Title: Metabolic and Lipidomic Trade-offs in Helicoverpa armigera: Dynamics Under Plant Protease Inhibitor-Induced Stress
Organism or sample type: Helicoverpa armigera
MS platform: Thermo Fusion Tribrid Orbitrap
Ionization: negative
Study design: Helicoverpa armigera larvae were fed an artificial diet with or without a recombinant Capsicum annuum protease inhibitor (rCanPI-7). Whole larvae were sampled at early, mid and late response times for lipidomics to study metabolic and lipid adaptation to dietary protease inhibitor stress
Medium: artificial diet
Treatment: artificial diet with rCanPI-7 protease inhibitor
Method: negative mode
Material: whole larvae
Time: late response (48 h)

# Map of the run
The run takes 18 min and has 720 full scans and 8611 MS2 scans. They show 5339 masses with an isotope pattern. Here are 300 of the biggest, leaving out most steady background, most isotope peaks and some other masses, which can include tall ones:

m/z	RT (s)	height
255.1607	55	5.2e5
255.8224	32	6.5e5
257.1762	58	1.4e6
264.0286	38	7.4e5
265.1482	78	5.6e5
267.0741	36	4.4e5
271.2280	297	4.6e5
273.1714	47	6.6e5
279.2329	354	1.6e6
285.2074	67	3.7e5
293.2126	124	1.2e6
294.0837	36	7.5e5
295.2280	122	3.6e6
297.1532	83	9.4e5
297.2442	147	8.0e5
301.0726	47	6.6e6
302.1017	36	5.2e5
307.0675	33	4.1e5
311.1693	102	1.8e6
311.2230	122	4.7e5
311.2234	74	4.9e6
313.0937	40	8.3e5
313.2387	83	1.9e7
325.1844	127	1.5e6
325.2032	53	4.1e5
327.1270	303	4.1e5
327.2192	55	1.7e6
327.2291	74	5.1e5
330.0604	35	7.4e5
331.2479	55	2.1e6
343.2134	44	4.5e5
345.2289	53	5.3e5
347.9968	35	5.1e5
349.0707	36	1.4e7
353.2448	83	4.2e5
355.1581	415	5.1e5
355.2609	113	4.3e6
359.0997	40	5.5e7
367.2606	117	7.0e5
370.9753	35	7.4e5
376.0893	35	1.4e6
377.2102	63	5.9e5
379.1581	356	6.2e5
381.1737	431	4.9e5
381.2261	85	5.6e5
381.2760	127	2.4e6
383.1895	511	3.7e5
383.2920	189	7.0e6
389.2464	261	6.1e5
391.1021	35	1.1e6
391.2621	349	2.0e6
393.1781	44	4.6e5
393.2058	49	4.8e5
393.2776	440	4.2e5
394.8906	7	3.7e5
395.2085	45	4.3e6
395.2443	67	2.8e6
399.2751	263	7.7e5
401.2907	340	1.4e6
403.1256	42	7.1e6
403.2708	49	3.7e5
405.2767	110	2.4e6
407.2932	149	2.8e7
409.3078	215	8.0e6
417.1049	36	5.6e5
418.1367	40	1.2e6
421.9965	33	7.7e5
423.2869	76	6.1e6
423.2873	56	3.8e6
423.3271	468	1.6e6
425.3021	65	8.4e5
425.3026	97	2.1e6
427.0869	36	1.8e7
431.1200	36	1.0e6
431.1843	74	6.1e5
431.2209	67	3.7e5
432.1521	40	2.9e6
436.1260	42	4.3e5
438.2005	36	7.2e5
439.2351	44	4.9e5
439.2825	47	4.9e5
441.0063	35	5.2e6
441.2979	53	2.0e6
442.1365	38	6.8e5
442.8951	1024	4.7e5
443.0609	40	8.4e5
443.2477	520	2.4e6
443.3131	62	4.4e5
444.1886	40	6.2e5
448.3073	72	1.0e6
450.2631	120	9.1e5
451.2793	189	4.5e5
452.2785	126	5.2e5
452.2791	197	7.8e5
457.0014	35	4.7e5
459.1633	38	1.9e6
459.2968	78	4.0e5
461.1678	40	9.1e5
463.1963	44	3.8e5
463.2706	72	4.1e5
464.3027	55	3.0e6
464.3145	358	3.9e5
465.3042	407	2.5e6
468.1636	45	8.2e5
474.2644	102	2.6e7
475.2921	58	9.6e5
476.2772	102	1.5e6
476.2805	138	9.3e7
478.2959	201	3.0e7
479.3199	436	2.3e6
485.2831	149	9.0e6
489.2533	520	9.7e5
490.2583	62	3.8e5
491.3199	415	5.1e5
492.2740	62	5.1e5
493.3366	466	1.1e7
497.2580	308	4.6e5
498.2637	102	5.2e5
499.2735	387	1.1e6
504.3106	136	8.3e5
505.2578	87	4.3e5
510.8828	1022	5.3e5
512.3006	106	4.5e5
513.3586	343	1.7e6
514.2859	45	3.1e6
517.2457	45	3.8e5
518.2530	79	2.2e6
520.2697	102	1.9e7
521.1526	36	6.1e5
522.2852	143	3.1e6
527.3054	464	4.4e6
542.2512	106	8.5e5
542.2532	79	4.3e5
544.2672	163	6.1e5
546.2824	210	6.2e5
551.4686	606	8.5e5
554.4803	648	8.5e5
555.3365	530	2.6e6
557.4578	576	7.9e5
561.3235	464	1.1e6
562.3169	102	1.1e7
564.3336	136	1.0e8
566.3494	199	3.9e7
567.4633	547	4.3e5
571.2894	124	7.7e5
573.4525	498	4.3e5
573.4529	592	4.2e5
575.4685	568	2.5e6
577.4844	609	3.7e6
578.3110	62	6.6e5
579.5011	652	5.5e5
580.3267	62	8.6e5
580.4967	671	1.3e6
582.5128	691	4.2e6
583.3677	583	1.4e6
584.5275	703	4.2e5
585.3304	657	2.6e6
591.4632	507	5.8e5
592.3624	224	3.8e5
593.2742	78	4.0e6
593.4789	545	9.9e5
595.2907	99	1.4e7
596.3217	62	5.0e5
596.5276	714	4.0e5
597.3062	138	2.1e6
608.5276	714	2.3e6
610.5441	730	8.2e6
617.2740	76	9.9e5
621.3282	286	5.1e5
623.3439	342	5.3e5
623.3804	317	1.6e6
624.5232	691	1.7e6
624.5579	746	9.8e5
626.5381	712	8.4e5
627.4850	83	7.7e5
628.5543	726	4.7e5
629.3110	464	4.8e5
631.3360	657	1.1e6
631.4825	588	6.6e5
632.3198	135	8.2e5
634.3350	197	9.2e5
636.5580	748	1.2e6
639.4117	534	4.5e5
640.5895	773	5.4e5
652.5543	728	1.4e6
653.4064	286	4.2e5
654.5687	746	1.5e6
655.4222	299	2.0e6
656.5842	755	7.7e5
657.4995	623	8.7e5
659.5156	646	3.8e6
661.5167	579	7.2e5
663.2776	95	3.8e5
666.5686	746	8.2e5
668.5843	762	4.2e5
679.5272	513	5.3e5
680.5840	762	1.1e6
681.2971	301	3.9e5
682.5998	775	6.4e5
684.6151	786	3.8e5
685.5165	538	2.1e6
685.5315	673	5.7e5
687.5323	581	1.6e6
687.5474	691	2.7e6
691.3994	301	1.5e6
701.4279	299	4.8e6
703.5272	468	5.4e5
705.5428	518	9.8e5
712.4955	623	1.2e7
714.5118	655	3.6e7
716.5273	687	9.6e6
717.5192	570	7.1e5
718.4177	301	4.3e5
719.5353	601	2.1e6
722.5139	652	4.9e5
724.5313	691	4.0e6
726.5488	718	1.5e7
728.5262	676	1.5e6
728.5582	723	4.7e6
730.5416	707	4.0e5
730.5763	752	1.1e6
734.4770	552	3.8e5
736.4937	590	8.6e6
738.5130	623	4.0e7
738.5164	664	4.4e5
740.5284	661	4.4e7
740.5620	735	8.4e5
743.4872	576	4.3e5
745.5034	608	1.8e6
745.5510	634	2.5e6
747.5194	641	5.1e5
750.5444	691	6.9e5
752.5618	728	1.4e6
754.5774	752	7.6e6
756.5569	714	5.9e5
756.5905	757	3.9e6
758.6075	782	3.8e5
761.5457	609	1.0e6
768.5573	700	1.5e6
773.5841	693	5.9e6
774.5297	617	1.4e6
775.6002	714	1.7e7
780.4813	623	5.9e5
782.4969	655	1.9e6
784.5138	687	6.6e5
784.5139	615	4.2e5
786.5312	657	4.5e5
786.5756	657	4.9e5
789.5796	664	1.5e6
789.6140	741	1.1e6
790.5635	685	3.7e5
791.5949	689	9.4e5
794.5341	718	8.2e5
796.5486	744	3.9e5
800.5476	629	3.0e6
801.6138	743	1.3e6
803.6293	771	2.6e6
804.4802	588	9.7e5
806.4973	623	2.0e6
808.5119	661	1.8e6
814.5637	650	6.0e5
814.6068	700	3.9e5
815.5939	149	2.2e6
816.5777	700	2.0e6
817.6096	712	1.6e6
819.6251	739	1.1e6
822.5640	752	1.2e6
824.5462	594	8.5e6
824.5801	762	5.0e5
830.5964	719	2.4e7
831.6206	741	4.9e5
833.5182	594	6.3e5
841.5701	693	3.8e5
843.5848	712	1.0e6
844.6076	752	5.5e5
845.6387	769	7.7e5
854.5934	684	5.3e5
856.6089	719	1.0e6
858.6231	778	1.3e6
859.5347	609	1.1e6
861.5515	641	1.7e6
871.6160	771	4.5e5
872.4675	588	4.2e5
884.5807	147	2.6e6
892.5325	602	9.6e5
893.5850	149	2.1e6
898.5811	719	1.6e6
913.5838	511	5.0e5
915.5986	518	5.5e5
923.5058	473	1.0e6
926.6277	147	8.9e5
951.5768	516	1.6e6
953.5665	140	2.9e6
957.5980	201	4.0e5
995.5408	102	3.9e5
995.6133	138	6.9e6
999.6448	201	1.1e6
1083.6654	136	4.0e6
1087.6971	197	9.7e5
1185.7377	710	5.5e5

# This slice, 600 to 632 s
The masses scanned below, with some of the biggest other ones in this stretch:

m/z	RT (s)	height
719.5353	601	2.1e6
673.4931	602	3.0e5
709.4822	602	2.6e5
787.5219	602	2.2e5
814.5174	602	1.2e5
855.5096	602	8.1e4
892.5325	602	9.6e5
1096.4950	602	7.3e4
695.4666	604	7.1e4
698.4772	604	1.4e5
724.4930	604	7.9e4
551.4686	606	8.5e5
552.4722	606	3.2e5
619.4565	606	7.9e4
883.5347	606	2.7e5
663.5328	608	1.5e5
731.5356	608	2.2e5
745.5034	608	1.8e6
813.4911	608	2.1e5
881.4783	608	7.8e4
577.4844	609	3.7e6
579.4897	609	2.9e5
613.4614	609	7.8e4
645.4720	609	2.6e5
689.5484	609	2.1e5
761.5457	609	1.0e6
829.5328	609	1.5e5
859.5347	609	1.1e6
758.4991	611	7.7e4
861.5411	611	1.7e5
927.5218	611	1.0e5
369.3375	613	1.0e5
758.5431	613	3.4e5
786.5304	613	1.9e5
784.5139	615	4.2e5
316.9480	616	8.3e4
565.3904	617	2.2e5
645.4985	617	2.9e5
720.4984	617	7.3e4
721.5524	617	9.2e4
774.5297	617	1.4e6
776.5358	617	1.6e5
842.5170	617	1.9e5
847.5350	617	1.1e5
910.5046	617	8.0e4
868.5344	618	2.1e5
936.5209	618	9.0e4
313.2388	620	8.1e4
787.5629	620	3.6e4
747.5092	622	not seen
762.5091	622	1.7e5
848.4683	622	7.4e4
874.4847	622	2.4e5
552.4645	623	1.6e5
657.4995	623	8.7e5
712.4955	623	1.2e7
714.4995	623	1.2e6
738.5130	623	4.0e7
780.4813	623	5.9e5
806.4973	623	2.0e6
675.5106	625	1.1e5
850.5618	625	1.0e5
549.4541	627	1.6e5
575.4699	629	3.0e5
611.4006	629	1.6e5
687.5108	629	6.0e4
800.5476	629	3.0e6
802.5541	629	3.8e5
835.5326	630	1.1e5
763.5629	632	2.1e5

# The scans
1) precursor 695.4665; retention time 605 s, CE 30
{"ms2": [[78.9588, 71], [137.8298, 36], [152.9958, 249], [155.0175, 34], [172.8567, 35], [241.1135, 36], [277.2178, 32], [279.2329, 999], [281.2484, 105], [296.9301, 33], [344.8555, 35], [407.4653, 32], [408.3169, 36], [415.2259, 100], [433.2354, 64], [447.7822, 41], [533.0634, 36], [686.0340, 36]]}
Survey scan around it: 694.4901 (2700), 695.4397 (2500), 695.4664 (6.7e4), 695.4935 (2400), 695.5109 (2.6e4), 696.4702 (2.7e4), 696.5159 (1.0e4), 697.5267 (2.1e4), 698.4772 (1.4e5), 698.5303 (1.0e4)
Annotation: PA 18:2_18:2, C39H69O8P, [M-H]-; phosphatidic acid by its class-specific fragments.
Fragment ions: 78.9588: O3P- | 152.9958: C3H6O5P- | 279.2329: C18H31O2- | 281.2484: C18H33O2- | 415.2259: C21H36O6P- | 433.2354: C21H38O7P-

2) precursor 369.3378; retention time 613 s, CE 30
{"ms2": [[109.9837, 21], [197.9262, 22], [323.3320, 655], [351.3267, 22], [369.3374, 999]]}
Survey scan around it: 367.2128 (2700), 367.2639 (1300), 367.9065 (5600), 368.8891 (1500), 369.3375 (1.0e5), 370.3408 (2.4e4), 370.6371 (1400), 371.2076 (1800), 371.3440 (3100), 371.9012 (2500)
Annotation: Ion formula C23H45O3-; adduct and structure open. Class: Fatty Acyls.
Fragment ions: 323.3320: C22H43O- | 369.3374: C23H45O3- precursor

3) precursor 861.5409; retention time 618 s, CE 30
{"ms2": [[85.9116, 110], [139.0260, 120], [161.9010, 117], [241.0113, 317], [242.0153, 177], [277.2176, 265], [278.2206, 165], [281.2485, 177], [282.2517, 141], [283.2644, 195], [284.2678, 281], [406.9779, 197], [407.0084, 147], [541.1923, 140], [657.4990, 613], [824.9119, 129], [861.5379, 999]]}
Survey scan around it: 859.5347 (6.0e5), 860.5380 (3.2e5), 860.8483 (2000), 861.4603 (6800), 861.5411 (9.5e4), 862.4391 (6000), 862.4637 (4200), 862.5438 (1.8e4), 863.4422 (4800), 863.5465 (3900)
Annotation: Probably PI 36:3, C45H81O13P, as [M-H]-. What was isolated is the M+2 isotope of that ion.

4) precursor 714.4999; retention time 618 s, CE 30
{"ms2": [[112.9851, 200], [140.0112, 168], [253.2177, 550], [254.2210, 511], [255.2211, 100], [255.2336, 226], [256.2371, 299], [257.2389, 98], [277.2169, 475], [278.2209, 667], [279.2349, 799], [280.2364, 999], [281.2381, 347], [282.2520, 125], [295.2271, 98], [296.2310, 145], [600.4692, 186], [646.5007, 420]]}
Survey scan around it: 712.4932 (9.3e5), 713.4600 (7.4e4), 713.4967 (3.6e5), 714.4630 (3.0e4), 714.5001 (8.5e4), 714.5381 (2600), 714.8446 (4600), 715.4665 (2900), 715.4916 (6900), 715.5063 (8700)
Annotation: Ion formula C39H71NO8P-; adduct and structure open. What was isolated is the M+2 isotope of that ion.

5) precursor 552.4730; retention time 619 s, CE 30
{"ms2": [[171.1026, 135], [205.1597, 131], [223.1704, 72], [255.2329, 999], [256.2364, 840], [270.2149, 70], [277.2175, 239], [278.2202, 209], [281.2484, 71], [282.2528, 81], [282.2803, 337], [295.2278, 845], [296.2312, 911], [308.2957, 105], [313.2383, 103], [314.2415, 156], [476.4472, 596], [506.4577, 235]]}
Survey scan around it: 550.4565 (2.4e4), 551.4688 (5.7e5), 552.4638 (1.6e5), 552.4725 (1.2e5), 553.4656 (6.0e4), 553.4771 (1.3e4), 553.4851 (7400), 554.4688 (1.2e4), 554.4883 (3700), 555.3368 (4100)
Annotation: Ion formula C34H63O5-; adduct and structure open. What was isolated is the M+1 isotope of that ion. The spectrum may be mixed.

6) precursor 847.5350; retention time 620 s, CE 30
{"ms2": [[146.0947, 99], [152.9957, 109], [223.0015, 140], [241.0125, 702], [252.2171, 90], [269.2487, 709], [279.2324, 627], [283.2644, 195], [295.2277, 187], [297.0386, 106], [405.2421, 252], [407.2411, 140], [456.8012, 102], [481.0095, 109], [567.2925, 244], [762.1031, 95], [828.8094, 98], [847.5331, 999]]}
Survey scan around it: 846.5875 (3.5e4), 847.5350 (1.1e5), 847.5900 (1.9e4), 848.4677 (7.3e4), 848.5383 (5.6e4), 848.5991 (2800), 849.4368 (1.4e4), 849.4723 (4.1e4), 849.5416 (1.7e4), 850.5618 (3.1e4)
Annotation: Lipid: PI 17:0_18:2 (C44H81O13P, [M-H]-).
Fragment ions: 152.9957: C3H6O5P- | 223.0015: C6H8O7P- | 241.0125: C6H10O8P- | 269.2487: C17H33O2- | 279.2324: C18H31O2- | 283.2644: C18H35O2- | 295.2277: C18H31O3- | 567.2925: C26H48O11P- | 847.5331: C44H80O13P- precursor

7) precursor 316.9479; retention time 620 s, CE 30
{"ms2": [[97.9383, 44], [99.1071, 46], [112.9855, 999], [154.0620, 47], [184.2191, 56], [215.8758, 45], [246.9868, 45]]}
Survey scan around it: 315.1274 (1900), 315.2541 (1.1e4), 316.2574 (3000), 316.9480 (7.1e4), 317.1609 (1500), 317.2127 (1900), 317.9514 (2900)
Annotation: Likely inorganic or metal-containing ion.

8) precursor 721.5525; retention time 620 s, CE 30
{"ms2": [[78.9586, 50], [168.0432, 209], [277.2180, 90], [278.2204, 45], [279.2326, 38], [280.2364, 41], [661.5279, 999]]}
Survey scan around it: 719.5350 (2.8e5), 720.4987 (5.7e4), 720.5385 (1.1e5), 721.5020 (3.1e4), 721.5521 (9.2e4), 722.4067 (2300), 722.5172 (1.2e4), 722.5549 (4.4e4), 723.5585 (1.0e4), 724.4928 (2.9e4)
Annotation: [M+HCOO]- of SM 32:0;O2, C37H77N2O6P (rule-based lipid annotation).
Fragment ions: 78.9586: O3P- | 168.0432: C4H11NO4P- | 277.2180: C18H29O2- | 661.5279: C36H74N2O6P-

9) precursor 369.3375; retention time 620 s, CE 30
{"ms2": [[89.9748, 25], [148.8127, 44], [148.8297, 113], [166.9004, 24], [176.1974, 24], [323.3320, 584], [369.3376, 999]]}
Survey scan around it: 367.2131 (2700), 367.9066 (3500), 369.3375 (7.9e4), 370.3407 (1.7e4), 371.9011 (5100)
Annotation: Ion formula C23H45O3-; adduct and structure open. This scan alone may not settle the call.
Fragment ions: 323.3320: C22H43O- | 369.3376: C23H45O3- precursor

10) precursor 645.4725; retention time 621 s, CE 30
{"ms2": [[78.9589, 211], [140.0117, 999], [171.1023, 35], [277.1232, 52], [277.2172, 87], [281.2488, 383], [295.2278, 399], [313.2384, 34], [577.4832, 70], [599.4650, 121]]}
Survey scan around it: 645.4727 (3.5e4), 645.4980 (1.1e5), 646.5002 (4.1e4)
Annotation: Ion formula C37H66NaO7-; adduct and structure open. Class: Fatty Acyls. Another ion of the same compound would help confirm this.
Fragment ions: 140.0117: C6H4O4-• | 277.2172: C18H29O2- | 281.2488: C18H33O2- | 295.2278: C18H31O3- | 599.4650: C36H64NaO5-

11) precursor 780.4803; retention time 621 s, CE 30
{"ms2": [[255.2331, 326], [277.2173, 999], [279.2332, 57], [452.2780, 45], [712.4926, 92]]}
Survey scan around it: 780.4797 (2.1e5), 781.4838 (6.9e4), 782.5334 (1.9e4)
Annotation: [M-H+HCOONa]- of PE 34:3, C39H72NO8P. Another ion of the same compound would help confirm this.
Fragment ions: 255.2331: C16H31O2- | 277.2173: C18H29O2- | 279.2332: C18H31O2-

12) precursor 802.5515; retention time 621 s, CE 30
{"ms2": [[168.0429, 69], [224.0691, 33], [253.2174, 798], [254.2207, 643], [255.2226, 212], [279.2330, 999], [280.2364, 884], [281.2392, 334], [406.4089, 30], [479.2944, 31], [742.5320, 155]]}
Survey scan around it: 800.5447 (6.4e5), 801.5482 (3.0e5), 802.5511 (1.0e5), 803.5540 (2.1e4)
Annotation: Probably PC 34:3, C42H78NO8P, as [M+HCOO]-. What was isolated is the M+2 isotope of that ion.

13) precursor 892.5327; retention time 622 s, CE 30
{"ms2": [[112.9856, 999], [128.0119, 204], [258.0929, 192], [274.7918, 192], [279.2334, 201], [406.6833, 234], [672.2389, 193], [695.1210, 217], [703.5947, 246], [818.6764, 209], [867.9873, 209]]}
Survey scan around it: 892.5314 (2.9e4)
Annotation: Ion formula probably C46H80NNaO12P-. Another ion of the same compound would help confirm this.
Fragment ions: 112.9856: C2H2NaO4- | 258.0929: C18H12NO- | 279.2334: C18H31O2-

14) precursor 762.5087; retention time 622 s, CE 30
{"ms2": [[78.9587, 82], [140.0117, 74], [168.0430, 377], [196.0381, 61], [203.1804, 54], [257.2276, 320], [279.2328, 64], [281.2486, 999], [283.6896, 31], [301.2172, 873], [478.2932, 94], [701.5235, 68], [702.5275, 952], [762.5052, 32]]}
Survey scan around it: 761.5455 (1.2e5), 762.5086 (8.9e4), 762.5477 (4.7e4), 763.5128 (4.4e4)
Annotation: The fragments point to phosphatidylethanolamine: PE 18:1_20:5, C43H74NO8P, [M-H]-.
Fragment ions: 78.9587: O3P- | 140.0117: C2H7NO4P- | 168.0430: C4H11NO4P- | 196.0381: C5H11NO5P- | 203.1804: C15H23- | 257.2276: C19H29- | 279.2328: C18H31O2- | 281.2486: C18H33O2- | 301.2172: C20H29O2- | 478.2932: C23H45NO7P- | 762.5052: C43H73NO8P- precursor

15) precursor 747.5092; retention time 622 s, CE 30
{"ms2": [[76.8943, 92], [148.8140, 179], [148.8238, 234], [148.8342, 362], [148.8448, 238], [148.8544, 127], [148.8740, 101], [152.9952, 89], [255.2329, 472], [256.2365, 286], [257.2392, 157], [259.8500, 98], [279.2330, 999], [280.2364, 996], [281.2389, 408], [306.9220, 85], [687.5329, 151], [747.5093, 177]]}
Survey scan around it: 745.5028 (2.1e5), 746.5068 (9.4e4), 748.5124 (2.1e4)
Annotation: Ion formula probably C40H74O10P-. What was isolated is the M+2 isotope of that ion.

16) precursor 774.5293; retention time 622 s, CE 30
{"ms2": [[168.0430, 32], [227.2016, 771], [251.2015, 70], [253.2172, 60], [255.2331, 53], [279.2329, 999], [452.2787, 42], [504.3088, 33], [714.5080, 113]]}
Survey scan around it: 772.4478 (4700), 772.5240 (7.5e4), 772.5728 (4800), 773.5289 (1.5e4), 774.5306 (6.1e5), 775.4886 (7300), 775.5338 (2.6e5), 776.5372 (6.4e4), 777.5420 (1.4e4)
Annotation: PC 14:0_18:2, C40H76NO8P, [M+HCOO]-; phosphatidylcholine by its class-specific fragments.
Fragment ions: 227.2016: C14H27O2- | 251.2015: C16H27O2- | 253.2172: C16H29O2- | 255.2331: C16H31O2- | 279.2329: C18H31O2- | 452.2787: C21H43NO7P- | 714.5080: C39H73NO8P-

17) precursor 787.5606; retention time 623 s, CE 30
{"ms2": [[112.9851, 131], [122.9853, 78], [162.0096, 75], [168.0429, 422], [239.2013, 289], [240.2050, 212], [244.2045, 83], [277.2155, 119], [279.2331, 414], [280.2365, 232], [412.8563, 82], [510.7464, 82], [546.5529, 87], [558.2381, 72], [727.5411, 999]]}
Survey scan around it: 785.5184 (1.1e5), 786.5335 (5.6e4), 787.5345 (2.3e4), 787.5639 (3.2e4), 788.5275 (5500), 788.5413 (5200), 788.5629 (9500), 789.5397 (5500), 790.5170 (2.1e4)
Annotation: Ion formula probably C42H80N2O9P-.
Fragment ions: 122.9853: C2H4O4P- | 168.0429: C4H11NO4P- | 239.2013: C15H27O2- | 277.2155: C18H29O2- | 279.2331: C18H31O2- | 727.5411: C40H76N2O7P-

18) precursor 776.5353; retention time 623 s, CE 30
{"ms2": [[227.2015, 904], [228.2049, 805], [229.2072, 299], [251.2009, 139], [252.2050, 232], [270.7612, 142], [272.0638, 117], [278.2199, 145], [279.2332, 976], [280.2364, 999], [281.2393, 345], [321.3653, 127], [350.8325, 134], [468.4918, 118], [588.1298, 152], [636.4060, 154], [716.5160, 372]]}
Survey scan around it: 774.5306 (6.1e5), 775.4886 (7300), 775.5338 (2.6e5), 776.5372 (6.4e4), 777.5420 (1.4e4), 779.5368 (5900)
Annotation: Ion formula probably C41H77NO10P-. What was isolated is the M+2 isotope of that ion.

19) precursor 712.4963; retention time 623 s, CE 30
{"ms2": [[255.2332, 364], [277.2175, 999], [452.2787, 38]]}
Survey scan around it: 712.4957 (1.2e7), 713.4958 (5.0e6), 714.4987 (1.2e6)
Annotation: Elutes with scan 11, and together they fit one molecule, C39H72NO8P, as [M-H+HCOONa]- there and [M-H]- here. phosphatidylethanolamine; PE 16:0_18:3; C39H72NO8P; [M-H]-. Chain lengths come from the fragments; sn-positions and double-bond positions are open.
Fragment ions: 255.2332: C16H31O2- | 277.2175: C18H29O2-

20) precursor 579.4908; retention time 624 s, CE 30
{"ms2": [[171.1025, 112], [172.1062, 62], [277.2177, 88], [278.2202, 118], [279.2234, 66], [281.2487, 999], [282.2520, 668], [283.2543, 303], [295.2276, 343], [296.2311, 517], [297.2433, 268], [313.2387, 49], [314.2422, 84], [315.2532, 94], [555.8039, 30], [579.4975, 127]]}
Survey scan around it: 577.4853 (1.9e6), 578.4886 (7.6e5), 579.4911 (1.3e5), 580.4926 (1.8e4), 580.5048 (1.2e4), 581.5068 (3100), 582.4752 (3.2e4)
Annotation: Ion formula C36H65O5-; adduct and structure open. What was isolated is the M+2 isotope of that ion.

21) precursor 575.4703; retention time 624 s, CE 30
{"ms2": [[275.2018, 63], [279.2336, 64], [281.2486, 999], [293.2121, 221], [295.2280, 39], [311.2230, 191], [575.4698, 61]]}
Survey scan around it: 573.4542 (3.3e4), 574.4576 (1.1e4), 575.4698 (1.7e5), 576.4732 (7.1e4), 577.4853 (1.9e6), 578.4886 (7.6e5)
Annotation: Ion formula probably C36H63O5-. Class: Fatty Acyls.
Fragment ions: 275.2018: C18H27O2- | 279.2336: C18H31O2- | 281.2486: C18H33O2- | 293.2121: C18H29O3- | 311.2230: C18H31O4- | 575.4698: C36H63O5- precursor

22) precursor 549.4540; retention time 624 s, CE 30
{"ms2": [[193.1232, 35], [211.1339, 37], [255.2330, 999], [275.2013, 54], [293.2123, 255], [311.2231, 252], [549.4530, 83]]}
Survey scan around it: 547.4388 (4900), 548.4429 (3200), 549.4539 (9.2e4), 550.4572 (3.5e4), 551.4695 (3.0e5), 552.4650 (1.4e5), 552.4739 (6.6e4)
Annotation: Ion formula C34H61O5-; adduct and structure open.
Fragment ions: 255.2330: C16H31O2- | 275.2013: C18H27O2- | 293.2123: C18H29O3- | 311.2231: C18H31O4- | 549.4530: C34H61O5- precursor

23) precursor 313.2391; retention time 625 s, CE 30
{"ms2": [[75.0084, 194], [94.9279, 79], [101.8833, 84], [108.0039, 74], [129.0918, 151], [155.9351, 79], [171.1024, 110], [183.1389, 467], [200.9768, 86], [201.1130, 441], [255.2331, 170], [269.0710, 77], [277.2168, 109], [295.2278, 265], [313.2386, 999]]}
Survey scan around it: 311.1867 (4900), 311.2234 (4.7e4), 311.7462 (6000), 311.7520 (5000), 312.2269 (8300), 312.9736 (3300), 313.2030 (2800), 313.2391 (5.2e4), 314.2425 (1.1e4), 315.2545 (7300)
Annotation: Probably FA 18:1;O2, C18H34O4, as [M-H]-.
Fragment ions: 75.0084: C2H3O3- | 129.0918: C7H13O2- | 171.1024: C9H15O3- | 183.1389: C11H19O2- | 201.1130: C10H17O4- | 255.2331: C16H31O2- | 277.2168: C18H29O2- | 295.2278: C18H31O3- | 313.2386: C18H33O4- precursor

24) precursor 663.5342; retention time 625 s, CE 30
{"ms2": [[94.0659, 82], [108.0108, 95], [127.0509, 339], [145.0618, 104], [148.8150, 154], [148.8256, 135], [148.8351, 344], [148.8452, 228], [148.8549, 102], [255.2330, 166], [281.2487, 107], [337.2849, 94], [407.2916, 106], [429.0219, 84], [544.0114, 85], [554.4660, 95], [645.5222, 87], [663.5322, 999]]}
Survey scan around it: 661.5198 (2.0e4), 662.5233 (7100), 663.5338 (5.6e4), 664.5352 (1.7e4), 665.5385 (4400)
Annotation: Ion formula C39H71N2O6-; adduct and structure open. This scan alone may not settle the call.

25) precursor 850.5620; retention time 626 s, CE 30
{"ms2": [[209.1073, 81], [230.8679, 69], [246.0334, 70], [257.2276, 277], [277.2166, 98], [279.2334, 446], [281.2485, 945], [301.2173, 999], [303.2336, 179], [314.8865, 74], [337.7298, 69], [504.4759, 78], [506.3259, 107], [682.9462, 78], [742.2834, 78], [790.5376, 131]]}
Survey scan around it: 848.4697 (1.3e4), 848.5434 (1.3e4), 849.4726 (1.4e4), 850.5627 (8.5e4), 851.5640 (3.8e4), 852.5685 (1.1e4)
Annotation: Level 3: PC 18:1_20:5 | C46H80NO8P | [M+HCOO]-.
Fragment ions: 257.2276: C19H29- | 277.2166: C18H29O2- | 279.2334: C18H31O2- | 281.2485: C18H33O2- | 301.2173: C20H29O2- | 303.2336: C20H31O2- | 504.4759: C33H62NO2- | 506.3259: C25H49NO7P- | 790.5376: C45H77NO8P-

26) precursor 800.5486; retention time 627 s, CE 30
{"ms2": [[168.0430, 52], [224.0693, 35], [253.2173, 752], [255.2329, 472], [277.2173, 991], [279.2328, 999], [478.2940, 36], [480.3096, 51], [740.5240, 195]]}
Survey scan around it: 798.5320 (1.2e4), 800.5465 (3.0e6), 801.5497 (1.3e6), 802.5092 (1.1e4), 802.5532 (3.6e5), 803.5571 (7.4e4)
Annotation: Lipid: PC 34:3 (C42H78NO8P, [M+HCOO]-).
Fragment ions: 168.0430: C4H11NO4P- | 253.2173: C16H29O2- | 255.2329: C16H31O2- | 277.2173: C18H29O2- | 279.2328: C18H31O2- | 480.3096: C23H47NO7P- | 740.5240: C41H75NO8P-

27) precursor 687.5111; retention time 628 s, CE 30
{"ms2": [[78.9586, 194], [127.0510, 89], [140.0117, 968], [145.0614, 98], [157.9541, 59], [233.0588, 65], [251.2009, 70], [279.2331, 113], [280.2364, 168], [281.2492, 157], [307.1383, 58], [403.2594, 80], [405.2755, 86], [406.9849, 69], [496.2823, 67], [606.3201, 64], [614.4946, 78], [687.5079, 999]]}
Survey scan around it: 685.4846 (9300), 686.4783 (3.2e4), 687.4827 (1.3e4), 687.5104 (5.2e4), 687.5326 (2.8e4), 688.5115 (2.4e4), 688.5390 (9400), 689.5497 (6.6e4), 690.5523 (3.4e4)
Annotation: Probably PE-Cer 35:2;O3, C37H73N2O7P, as [M-H]-.
Fragment ions: 78.9586: O3P- | 127.0510: C5H7N2O2- | 140.0117: C2H7NO4P- | 145.0614: C5H9N2O3- | 233.0588: C9H14O5P- | 251.2009: C16H27O2- | 279.2331: C18H31O2- | 281.2492: C18H33O2- | 405.2755: C21H42O5P- | 614.4946: C35H69NO5P- | 687.5079: C37H72N2O7P- precursor

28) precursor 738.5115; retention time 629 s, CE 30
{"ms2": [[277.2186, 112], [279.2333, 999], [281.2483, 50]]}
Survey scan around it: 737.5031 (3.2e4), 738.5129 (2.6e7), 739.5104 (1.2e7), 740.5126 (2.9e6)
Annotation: Level 3: PE 18:2_18:2 | C41H74NO8P | [M-H]-.
Fragment ions: 277.2186: C18H29O2- | 279.2333: C18H31O2- | 281.2483: C18H33O2-

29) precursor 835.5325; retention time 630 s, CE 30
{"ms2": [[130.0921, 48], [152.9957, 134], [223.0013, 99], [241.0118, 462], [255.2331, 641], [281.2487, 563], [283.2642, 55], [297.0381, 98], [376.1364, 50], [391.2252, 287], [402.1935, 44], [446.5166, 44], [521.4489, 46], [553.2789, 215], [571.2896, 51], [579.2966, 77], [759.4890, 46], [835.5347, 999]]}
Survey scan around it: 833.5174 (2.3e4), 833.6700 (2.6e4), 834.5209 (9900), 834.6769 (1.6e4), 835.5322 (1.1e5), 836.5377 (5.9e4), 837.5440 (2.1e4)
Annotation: phosphatidylinositol; PI 16:0_18:1; C43H81O13P; [M-H]-.
Fragment ions: 152.9957: C3H6O5P- | 223.0013: C6H8O7P- | 241.0118: C6H10O8P- | 255.2331: C16H31O2- | 281.2487: C18H33O2- | 283.2642: C18H35O2- | 297.0381: C9H14O9P- | 553.2789: C25H46O11P- | 571.2896: C25H48O12P- | 579.2966: C27H48O11P- | 835.5347: C43H80O13P- precursor

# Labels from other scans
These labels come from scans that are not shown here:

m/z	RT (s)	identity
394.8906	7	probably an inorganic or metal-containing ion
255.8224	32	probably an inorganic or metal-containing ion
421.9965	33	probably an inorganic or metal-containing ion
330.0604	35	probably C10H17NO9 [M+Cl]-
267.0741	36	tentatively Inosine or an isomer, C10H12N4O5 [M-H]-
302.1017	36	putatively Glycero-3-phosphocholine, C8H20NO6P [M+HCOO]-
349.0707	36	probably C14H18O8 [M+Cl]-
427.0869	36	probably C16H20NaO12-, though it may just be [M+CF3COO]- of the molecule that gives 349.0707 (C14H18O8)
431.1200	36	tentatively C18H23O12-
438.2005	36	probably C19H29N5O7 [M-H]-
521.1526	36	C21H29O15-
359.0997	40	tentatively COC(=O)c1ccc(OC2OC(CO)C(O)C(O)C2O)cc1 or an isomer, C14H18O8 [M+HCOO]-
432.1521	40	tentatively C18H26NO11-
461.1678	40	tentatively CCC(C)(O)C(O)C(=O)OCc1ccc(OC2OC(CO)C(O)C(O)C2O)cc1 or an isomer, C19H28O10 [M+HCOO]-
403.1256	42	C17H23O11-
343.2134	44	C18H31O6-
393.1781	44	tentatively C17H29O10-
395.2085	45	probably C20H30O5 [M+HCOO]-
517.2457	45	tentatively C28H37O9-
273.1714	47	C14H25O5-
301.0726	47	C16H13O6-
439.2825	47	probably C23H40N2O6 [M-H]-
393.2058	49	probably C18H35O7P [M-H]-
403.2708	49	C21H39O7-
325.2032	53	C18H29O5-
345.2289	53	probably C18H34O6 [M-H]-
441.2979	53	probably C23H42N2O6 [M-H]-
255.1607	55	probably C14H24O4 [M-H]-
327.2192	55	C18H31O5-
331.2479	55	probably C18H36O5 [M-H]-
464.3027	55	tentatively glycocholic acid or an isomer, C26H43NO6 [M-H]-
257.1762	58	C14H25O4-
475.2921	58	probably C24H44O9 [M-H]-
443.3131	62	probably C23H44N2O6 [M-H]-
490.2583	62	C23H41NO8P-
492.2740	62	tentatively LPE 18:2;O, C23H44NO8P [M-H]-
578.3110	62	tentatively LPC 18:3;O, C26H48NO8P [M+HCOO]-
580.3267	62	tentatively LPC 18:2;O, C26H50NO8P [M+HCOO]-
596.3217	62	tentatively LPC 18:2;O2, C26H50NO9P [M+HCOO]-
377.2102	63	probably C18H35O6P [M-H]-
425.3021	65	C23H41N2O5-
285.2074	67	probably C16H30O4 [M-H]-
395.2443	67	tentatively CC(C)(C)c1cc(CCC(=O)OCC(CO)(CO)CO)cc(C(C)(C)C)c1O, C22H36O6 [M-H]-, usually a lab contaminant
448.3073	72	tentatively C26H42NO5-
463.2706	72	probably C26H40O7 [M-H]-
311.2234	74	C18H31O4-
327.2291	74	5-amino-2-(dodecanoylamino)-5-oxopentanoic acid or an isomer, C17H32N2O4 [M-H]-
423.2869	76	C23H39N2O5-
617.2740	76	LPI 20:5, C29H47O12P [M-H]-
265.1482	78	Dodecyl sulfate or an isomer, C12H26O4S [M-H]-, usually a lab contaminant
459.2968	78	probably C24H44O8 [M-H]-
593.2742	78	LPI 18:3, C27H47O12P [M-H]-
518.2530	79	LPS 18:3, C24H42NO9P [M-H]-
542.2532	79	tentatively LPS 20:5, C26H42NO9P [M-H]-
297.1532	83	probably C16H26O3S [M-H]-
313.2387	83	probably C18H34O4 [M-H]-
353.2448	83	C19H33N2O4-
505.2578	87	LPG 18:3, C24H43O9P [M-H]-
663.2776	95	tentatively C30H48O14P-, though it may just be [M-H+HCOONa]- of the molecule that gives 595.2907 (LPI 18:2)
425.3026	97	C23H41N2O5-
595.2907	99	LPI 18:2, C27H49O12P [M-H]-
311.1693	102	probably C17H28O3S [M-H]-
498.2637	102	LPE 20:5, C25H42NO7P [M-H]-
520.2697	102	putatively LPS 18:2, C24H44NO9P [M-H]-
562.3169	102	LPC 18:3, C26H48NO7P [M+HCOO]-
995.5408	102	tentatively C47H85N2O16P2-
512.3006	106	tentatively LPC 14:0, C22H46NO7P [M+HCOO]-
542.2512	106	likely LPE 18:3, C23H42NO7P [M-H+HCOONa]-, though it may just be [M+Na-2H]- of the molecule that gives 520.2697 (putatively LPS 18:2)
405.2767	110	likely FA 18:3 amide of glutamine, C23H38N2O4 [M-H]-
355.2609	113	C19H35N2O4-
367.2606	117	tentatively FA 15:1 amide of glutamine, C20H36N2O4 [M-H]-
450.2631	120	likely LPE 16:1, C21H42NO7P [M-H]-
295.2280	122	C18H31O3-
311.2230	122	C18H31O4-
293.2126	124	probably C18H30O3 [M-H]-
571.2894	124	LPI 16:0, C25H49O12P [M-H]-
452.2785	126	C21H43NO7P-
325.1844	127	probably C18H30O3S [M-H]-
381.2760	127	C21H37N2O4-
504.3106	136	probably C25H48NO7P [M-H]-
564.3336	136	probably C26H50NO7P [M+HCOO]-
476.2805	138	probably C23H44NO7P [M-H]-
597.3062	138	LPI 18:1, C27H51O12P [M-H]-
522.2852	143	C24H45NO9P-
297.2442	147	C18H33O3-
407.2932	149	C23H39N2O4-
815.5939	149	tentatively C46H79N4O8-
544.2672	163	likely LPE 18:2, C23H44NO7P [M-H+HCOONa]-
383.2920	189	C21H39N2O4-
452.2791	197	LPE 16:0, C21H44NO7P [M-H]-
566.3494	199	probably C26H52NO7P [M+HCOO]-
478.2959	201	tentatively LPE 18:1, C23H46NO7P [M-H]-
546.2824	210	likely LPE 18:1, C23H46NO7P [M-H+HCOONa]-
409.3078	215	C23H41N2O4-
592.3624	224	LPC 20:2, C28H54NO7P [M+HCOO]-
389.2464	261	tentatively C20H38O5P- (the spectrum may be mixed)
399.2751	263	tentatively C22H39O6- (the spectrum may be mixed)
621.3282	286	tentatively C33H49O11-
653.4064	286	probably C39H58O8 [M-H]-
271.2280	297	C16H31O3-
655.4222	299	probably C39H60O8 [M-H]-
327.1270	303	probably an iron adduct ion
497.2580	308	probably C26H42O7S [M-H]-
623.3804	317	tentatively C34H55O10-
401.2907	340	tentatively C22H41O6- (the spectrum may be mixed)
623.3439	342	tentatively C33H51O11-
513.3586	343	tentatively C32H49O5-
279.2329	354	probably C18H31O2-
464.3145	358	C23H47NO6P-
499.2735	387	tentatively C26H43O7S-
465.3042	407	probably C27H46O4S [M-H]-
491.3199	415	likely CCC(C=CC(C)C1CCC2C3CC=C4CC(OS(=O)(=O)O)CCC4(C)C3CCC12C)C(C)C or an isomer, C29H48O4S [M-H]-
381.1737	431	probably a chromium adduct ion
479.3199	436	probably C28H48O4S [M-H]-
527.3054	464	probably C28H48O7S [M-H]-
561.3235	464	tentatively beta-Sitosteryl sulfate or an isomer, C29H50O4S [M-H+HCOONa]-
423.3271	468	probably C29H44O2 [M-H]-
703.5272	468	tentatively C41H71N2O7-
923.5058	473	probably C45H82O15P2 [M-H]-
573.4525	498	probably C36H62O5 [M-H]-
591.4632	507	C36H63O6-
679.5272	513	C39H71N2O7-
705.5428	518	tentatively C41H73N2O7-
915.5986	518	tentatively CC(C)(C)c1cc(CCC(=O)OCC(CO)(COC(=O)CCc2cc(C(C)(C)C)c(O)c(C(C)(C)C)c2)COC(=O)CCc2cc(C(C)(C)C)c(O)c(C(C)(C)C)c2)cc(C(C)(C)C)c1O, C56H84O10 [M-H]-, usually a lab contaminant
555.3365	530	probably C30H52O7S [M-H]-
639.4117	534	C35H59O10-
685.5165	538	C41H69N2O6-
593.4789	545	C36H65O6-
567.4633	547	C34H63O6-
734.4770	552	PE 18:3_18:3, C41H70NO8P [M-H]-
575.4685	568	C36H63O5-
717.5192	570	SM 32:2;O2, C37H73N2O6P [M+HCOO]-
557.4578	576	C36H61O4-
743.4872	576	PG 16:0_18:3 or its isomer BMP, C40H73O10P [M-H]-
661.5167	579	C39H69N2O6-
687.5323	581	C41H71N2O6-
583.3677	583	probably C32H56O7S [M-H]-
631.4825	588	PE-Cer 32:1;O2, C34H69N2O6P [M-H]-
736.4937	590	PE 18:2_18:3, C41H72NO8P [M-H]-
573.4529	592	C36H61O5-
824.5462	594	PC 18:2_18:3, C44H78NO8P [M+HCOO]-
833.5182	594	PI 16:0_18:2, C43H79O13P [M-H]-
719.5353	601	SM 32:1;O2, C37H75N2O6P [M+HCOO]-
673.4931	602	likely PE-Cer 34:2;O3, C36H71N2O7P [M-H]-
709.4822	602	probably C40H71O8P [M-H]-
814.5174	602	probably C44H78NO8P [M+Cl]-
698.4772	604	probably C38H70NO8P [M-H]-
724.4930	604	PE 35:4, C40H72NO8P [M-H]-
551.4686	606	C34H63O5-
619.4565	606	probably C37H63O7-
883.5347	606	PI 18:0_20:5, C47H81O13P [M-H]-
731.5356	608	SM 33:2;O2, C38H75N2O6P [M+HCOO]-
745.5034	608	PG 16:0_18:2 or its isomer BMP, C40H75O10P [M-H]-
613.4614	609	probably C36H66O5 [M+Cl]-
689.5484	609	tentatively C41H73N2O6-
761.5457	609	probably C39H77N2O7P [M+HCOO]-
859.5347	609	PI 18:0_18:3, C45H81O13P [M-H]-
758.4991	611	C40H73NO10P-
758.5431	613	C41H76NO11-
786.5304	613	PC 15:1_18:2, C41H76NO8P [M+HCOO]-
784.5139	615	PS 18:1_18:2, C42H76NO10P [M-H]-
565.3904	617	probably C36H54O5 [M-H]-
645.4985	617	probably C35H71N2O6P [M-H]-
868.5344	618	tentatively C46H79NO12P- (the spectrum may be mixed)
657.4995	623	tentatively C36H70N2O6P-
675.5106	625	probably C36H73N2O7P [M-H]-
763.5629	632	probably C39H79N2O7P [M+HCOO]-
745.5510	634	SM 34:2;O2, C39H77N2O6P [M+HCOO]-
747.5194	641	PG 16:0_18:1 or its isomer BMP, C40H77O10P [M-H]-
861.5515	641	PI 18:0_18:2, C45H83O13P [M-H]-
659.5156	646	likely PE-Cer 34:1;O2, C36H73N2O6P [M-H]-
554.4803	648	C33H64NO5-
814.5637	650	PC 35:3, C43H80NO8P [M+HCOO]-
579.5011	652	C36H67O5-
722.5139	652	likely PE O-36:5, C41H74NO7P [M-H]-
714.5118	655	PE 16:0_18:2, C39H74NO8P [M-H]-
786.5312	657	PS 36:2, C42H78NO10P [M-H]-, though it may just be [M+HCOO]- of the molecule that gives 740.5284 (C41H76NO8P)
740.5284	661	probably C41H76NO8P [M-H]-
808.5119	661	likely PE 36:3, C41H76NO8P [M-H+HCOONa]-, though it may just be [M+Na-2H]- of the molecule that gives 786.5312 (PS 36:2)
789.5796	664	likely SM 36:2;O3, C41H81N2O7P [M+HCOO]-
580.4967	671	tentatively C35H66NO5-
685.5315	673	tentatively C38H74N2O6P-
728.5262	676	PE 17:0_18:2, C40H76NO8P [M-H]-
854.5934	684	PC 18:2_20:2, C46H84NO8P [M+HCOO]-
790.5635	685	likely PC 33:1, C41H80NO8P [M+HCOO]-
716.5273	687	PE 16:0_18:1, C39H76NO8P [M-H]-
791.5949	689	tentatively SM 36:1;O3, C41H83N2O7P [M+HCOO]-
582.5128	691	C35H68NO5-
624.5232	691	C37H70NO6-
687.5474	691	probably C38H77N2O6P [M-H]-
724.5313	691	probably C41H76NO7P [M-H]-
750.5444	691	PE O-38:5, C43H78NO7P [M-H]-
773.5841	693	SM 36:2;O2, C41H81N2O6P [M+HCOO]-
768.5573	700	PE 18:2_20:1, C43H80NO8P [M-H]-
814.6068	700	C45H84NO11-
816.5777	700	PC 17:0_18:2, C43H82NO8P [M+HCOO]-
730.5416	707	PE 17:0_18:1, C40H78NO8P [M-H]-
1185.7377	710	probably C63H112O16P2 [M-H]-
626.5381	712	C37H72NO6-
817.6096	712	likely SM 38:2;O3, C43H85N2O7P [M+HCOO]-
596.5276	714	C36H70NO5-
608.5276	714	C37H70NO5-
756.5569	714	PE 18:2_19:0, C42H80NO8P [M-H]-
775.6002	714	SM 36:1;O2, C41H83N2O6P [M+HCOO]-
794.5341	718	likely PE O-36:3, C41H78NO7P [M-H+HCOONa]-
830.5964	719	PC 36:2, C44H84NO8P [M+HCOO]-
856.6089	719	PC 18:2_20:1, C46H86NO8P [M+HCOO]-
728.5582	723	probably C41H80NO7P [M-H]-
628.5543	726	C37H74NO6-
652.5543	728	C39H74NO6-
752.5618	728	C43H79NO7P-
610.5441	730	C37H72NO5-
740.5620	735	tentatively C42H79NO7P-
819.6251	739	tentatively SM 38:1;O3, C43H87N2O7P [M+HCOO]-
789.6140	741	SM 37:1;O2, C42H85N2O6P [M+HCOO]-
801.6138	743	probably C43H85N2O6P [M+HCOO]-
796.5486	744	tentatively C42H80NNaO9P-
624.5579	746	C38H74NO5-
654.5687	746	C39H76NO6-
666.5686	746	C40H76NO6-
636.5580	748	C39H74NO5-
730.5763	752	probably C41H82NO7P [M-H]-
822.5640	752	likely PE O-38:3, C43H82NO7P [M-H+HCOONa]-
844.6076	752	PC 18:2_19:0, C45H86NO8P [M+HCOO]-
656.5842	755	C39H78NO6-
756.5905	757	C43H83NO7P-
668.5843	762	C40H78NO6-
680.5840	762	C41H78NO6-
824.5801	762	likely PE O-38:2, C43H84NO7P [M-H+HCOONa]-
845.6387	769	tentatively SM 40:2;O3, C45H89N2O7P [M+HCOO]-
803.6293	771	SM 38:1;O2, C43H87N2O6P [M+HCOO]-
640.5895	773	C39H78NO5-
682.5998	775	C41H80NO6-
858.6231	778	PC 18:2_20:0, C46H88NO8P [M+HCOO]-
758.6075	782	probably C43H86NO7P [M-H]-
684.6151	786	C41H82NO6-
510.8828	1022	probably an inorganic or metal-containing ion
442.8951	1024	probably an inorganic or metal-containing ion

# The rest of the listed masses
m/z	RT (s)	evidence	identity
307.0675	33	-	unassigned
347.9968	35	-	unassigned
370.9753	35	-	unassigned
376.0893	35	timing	probably [M+NO3]- of the molecule that gives 349.0707 (C14H18O8)
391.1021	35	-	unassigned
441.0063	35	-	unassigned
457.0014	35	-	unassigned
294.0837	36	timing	probably [M-H]- of the molecule that gives 330.0604 (C10H17NO9)
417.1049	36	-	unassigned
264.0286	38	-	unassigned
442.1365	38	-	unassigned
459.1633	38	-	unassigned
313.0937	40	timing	probably [M-H]- of the molecule that gives 359.0997 (tentatively COC(=O)c1ccc(OC2OC(CO)C(O)C(O)C2O)cc1 or an isomer)
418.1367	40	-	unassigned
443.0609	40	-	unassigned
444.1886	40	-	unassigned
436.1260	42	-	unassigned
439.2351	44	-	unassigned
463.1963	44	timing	probably [M+HCOO+HCOONa]- of the molecule that gives 395.2085 (C20H30O5)
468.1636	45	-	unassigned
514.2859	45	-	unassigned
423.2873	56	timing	probably [M-H-H2O]- of the molecule that gives 441.2979 (C23H42N2O6)
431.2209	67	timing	probably [M+Cl]- of the molecule that gives 395.2443 (C22H36O6), usually a lab contaminant
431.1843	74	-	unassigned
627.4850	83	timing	probably [2M-H]- of the molecule that gives 313.2387 (C18H34O4)
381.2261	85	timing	probably [M-H+HCOONa]- of the molecule that gives 313.2387 (C18H34O4)
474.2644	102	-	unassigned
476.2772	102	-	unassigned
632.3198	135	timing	probably [M+HCOO+HCOONa]- of the molecule that gives 564.3336 (C26H50NO7P)
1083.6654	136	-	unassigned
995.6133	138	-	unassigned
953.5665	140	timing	probably [2M-H]- of the molecule that gives 476.2805 (C23H44NO7P)
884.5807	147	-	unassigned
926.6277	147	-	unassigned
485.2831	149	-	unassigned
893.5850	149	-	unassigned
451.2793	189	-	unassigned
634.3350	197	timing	probably [M+HCOO+HCOONa]- of the molecule that gives 566.3494 (C26H52NO7P)
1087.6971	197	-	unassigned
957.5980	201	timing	probably [2M-H]- of the molecule that gives 478.2959 (tentatively LPE 18:1)
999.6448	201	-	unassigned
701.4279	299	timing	probably [M+HCOO]- of the molecule that gives 655.4222 (C39H60O8)
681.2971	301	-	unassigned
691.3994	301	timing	probably [M+Cl]- of the molecule that gives 655.4222 (C39H60O8)
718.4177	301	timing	probably [M+NO3]- of the molecule that gives 655.4222 (C39H60O8)
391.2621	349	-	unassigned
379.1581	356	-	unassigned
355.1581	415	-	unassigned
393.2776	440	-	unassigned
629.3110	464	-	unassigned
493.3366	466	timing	probably [M-H]- of the molecule that gives 561.3235 (tentatively beta-Sitosteryl sulfate or an isomer)
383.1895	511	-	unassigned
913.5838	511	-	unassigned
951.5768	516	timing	probably [M+Cl]- of the molecule that gives 915.5986 (C56H84O10), usually a lab contaminant
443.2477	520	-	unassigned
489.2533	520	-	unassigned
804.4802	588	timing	probably [M-H+HCOONa]- of the molecule that gives 736.4937 (PE 18:2_18:3)
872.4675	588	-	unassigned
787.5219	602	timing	probably [M+HCOO+HCOONa]- of the molecule that gives 719.5353 (SM 32:1;O2)
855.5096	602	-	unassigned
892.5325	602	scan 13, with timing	tentatively C46H80NNaO12P-, though it may just be [M+CF3COO]- of the molecule that gives 814.5174 (C44H78NO8P)
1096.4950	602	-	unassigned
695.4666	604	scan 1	PA 18:2_18:2, C39H69O8P [M-H]-
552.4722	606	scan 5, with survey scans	probably an isotope peak of 551.4686
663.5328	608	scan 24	probably C39H71N2O6-
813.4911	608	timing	probably [M-H+HCOONa]- of the molecule that gives 745.5034 (PG 16:0_18:2 or its isomer BMP)
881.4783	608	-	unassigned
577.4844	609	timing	probably [M-H]- of the molecule that gives 613.4614 (C36H66O5)
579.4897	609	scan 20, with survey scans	probably an isotope peak of 577.4844
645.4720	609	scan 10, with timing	probably [M-H+HCOONa]- of the molecule that gives 613.4614 (C36H66O5)
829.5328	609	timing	probably [M+HCOO+HCOONa]- of the molecule that gives 761.5457 (C39H77N2O7P)
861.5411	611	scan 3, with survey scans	probably an isotope peak of 859.5347
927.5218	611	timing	probably [M-H+HCOONa]- of the molecule that gives 859.5347 (PI 18:0_18:3)
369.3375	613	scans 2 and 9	C23H45O3-
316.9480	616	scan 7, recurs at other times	probably an inorganic or metal-containing ion (perhaps background, or a peak's tail)
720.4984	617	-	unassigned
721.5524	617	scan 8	SM 32:0;O2, C37H77N2O6P [M+HCOO]-
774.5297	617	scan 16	PC 14:0_18:2, C40H76NO8P [M+HCOO]-
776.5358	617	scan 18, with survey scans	probably an isotope peak of 774.5297
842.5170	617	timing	probably [M+HCOO+HCOONa]- of the molecule that gives 774.5297 (PC 14:0_18:2)
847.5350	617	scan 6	PI 17:0_18:2, C44H81O13P [M-H]-
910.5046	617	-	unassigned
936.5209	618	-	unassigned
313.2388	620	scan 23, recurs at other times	likely FA 18:1;O2, C18H34O4 [M-H]- (perhaps background, or a peak's tail)
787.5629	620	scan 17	tentatively C42H80N2O9P-
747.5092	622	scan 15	perhaps an isotope peak of C40H74O10P- (not in the survey scan, so doubtful)
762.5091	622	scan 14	PE 18:1_20:5, C43H74NO8P [M-H]-
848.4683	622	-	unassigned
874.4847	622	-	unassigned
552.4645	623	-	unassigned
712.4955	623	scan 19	PE 16:0_18:3, C39H72NO8P [M-H]-
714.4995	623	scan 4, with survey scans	probably an isotope peak of 712.4955
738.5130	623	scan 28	PE 18:2_18:2, C41H74NO8P [M-H]-
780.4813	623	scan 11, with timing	probably [M-H+HCOONa]- of the molecule that gives 712.4955 (PE 16:0_18:3)
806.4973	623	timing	probably [M-H+HCOONa]- of the molecule that gives 738.5130 (PE 18:2_18:2)
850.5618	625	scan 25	PC 18:1_20:5, C46H80NO8P [M+HCOO]-
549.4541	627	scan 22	C34H61O5-
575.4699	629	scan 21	tentatively C36H63O5-
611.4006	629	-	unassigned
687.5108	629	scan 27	likely PE-Cer 35:2;O3, C37H73N2O7P [M-H]-
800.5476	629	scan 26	PC 34:3, C42H78NO8P [M+HCOO]-
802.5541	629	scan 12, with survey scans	probably an isotope peak of 800.5476
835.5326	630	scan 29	PI 16:0_18:1, C43H81O13P [M-H]-
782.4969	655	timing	probably [M-H+HCOONa]- of the molecule that gives 714.5118 (PE 16:0_18:2)
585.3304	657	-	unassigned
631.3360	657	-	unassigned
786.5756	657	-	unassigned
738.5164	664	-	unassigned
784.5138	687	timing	probably [M-H+HCOONa]- of the molecule that gives 716.5273 (PE 16:0_18:1)
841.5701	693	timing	probably [M+HCOO+HCOONa]- of the molecule that gives 773.5841 (SM 36:2;O2)
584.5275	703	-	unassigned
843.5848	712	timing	probably [M+HCOO+HCOONa]- of the molecule that gives 775.6002 (SM 36:1;O2)
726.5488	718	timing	probably [M-H]- of the molecule that gives 794.5341 (likely PE O-36:3)
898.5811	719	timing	probably [M+HCOO+HCOONa]- of the molecule that gives 830.5964 (PC 36:2)
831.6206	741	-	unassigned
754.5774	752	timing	probably [M-H]- of the molecule that gives 822.5640 (likely PE O-38:3)
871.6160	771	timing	probably [M+HCOO+HCOONa]- of the molecule that gives 803.6293 (SM 38:1;O2)

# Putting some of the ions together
- At 35 s, 2 masses probably come from one molecule, C10H17NO9: 330.0604 [M+Cl]- and 294.0837 [M-H]-.
- At 36 s, 2 masses probably come from one molecule, C14H18O8: 349.0707 [M+Cl]- and 376.0893 [M+NO3]-.
- At 40 s, 2 masses probably come from one molecule, tentatively COC(=O)c1ccc(OC2OC(CO)C(O)C(O)C2O)cc1 or an isomer (C14H18O8): 359.0997 [M+HCOO]- and 313.0937 [M-H]-.
- At 45 s, 2 masses probably come from one molecule, C20H30O5: 395.2085 [M+HCOO]- and 463.1963 [M+HCOO+HCOONa]-.
- At 53 s, 2 masses probably come from one molecule, C23H42N2O6: 441.2979 [M-H]- and 423.2873 [M-H-H2O]-.
- At 67 s, 2 masses probably come from one molecule, tentatively CC(C)(C)c1cc(CCC(=O)OCC(CO)(CO)CO)cc(C(C)(C)C)c1O (C22H36O6), usually a lab contaminant: 395.2443 [M-H]- and 431.2209 [M+Cl]-.
- At 83 s, 3 masses probably come from one molecule, C18H34O4: 313.2387 [M-H]-, 381.2261 [M-H+HCOONa]- and 627.4850 [2M-H]-.
- At 136 s, 2 masses probably come from one molecule, C26H50NO7P: 564.3336 [M+HCOO]- and 632.3198 [M+HCOO+HCOONa]-.
- At 138 s, 2 masses probably come from one molecule, C23H44NO7P: 476.2805 [M-H]- and 953.5665 [2M-H]-.
- At 199 s, 2 masses probably come from one molecule, C26H52NO7P: 566.3494 [M+HCOO]- and 634.3350 [M+HCOO+HCOONa]-.
- At 201 s, 2 masses probably come from one molecule, tentatively LPE 18:1 (C23H46NO7P): 478.2959 [M-H]- and 957.5980 [2M-H]-.
- At 299 s, 4 masses probably come from one molecule, C39H60O8: 655.4222 [M-H]-, 701.4279 [M+HCOO]-, 691.3994 [M+Cl]- and 718.4177 [M+NO3]-.
- At 464 s, 2 masses probably come from one molecule, tentatively beta-Sitosteryl sulfate or an isomer (C29H50O4S): 561.3235 [M-H+HCOONa]- and 493.3366 [M-H]-.
- At 518 s, 2 masses probably come from one molecule, tentatively CC(C)(C)c1cc(CCC(=O)OCC(CO)(COC(=O)CCc2cc(C(C)(C)C)c(O)c(C(C)(C)C)c2)COC(=O)CCc2cc(C(C)(C)C)c(O)c(C(C)(C)C)c2)cc(C(C)(C)C)c1O (C56H84O10), usually a lab contaminant: 915.5986 [M-H]- and 951.5768 [M+Cl]-.
- At 590 s, 2 masses probably come from one molecule, PE 18:2_18:3 (C41H72NO8P): 736.4937 [M-H]- and 804.4802 [M-H+HCOONa]-.
- At 601 s, 2 masses probably come from one molecule, SM 32:1;O2 (C37H75N2O6P): 719.5353 [M+HCOO]- and 787.5219 [M+HCOO+HCOONa]-.
- At 608 s, 2 masses probably come from one molecule, PG 16:0_18:2 or its isomer BMP (C40H75O10P): 745.5034 [M-H]- and 813.4911 [M-H+HCOONa]-.
- At 609 s, 2 masses probably come from one molecule, PI 18:0_18:3 (C45H81O13P): 859.5347 [M-H]- and 927.5218 [M-H+HCOONa]-.
- At 609 s, 2 masses probably come from one molecule, C39H77N2O7P: 761.5457 [M+HCOO]- and 829.5328 [M+HCOO+HCOONa]-.
- At 609 s, 3 masses probably come from one molecule, C36H66O5: 613.4614 [M+Cl]-, 577.4844 [M-H]- and 645.4720 [M-H+HCOONa]-.
- At 617 s, 2 masses probably come from one molecule, PC 14:0_18:2 (C40H76NO8P): 774.5297 [M+HCOO]- and 842.5170 [M+HCOO+HCOONa]-.
- At 623 s, 2 masses probably come from one molecule, PE 18:2_18:2 (C41H74NO8P): 738.5130 [M-H]- and 806.4973 [M-H+HCOONa]-.
- At 623 s, 2 masses probably come from one molecule, PE 16:0_18:3 (C39H72NO8P): 712.4955 [M-H]- and 780.4813 [M-H+HCOONa]-.
- At 655 s, 2 masses probably come from one molecule, PE 16:0_18:2 (C39H74NO8P): 714.5118 [M-H]- and 782.4969 [M-H+HCOONa]-.
- At 687 s, 2 masses probably come from one molecule, PE 16:0_18:1 (C39H76NO8P): 716.5273 [M-H]- and 784.5138 [M-H+HCOONa]-.
- At 693 s, 2 masses probably come from one molecule, SM 36:2;O2 (C41H81N2O6P): 773.5841 [M+HCOO]- and 841.5701 [M+HCOO+HCOONa]-.
- At 714 s, 2 masses probably come from one molecule, SM 36:1;O2 (C41H83N2O6P): 775.6002 [M+HCOO]- and 843.5848 [M+HCOO+HCOONa]-.
- At 718 s, 2 masses probably come from one molecule, likely PE O-36:3 (C41H78NO7P): 794.5341 [M-H+HCOONa]- and 726.5488 [M-H]-.
- At 719 s, 2 masses probably come from one molecule, PC 36:2 (C44H84NO8P): 830.5964 [M+HCOO]- and 898.5811 [M+HCOO+HCOONa]-.
- At 752 s, 2 masses probably come from one molecule, likely PE O-38:3 (C43H82NO7P): 822.5640 [M-H+HCOONa]- and 754.5774 [M-H]-.
- At 771 s, 2 masses probably come from one molecule, SM 38:1;O2 (C43H87N2O6P): 803.6293 [M+HCOO]- and 871.6160 [M+HCOO+HCOONa]-.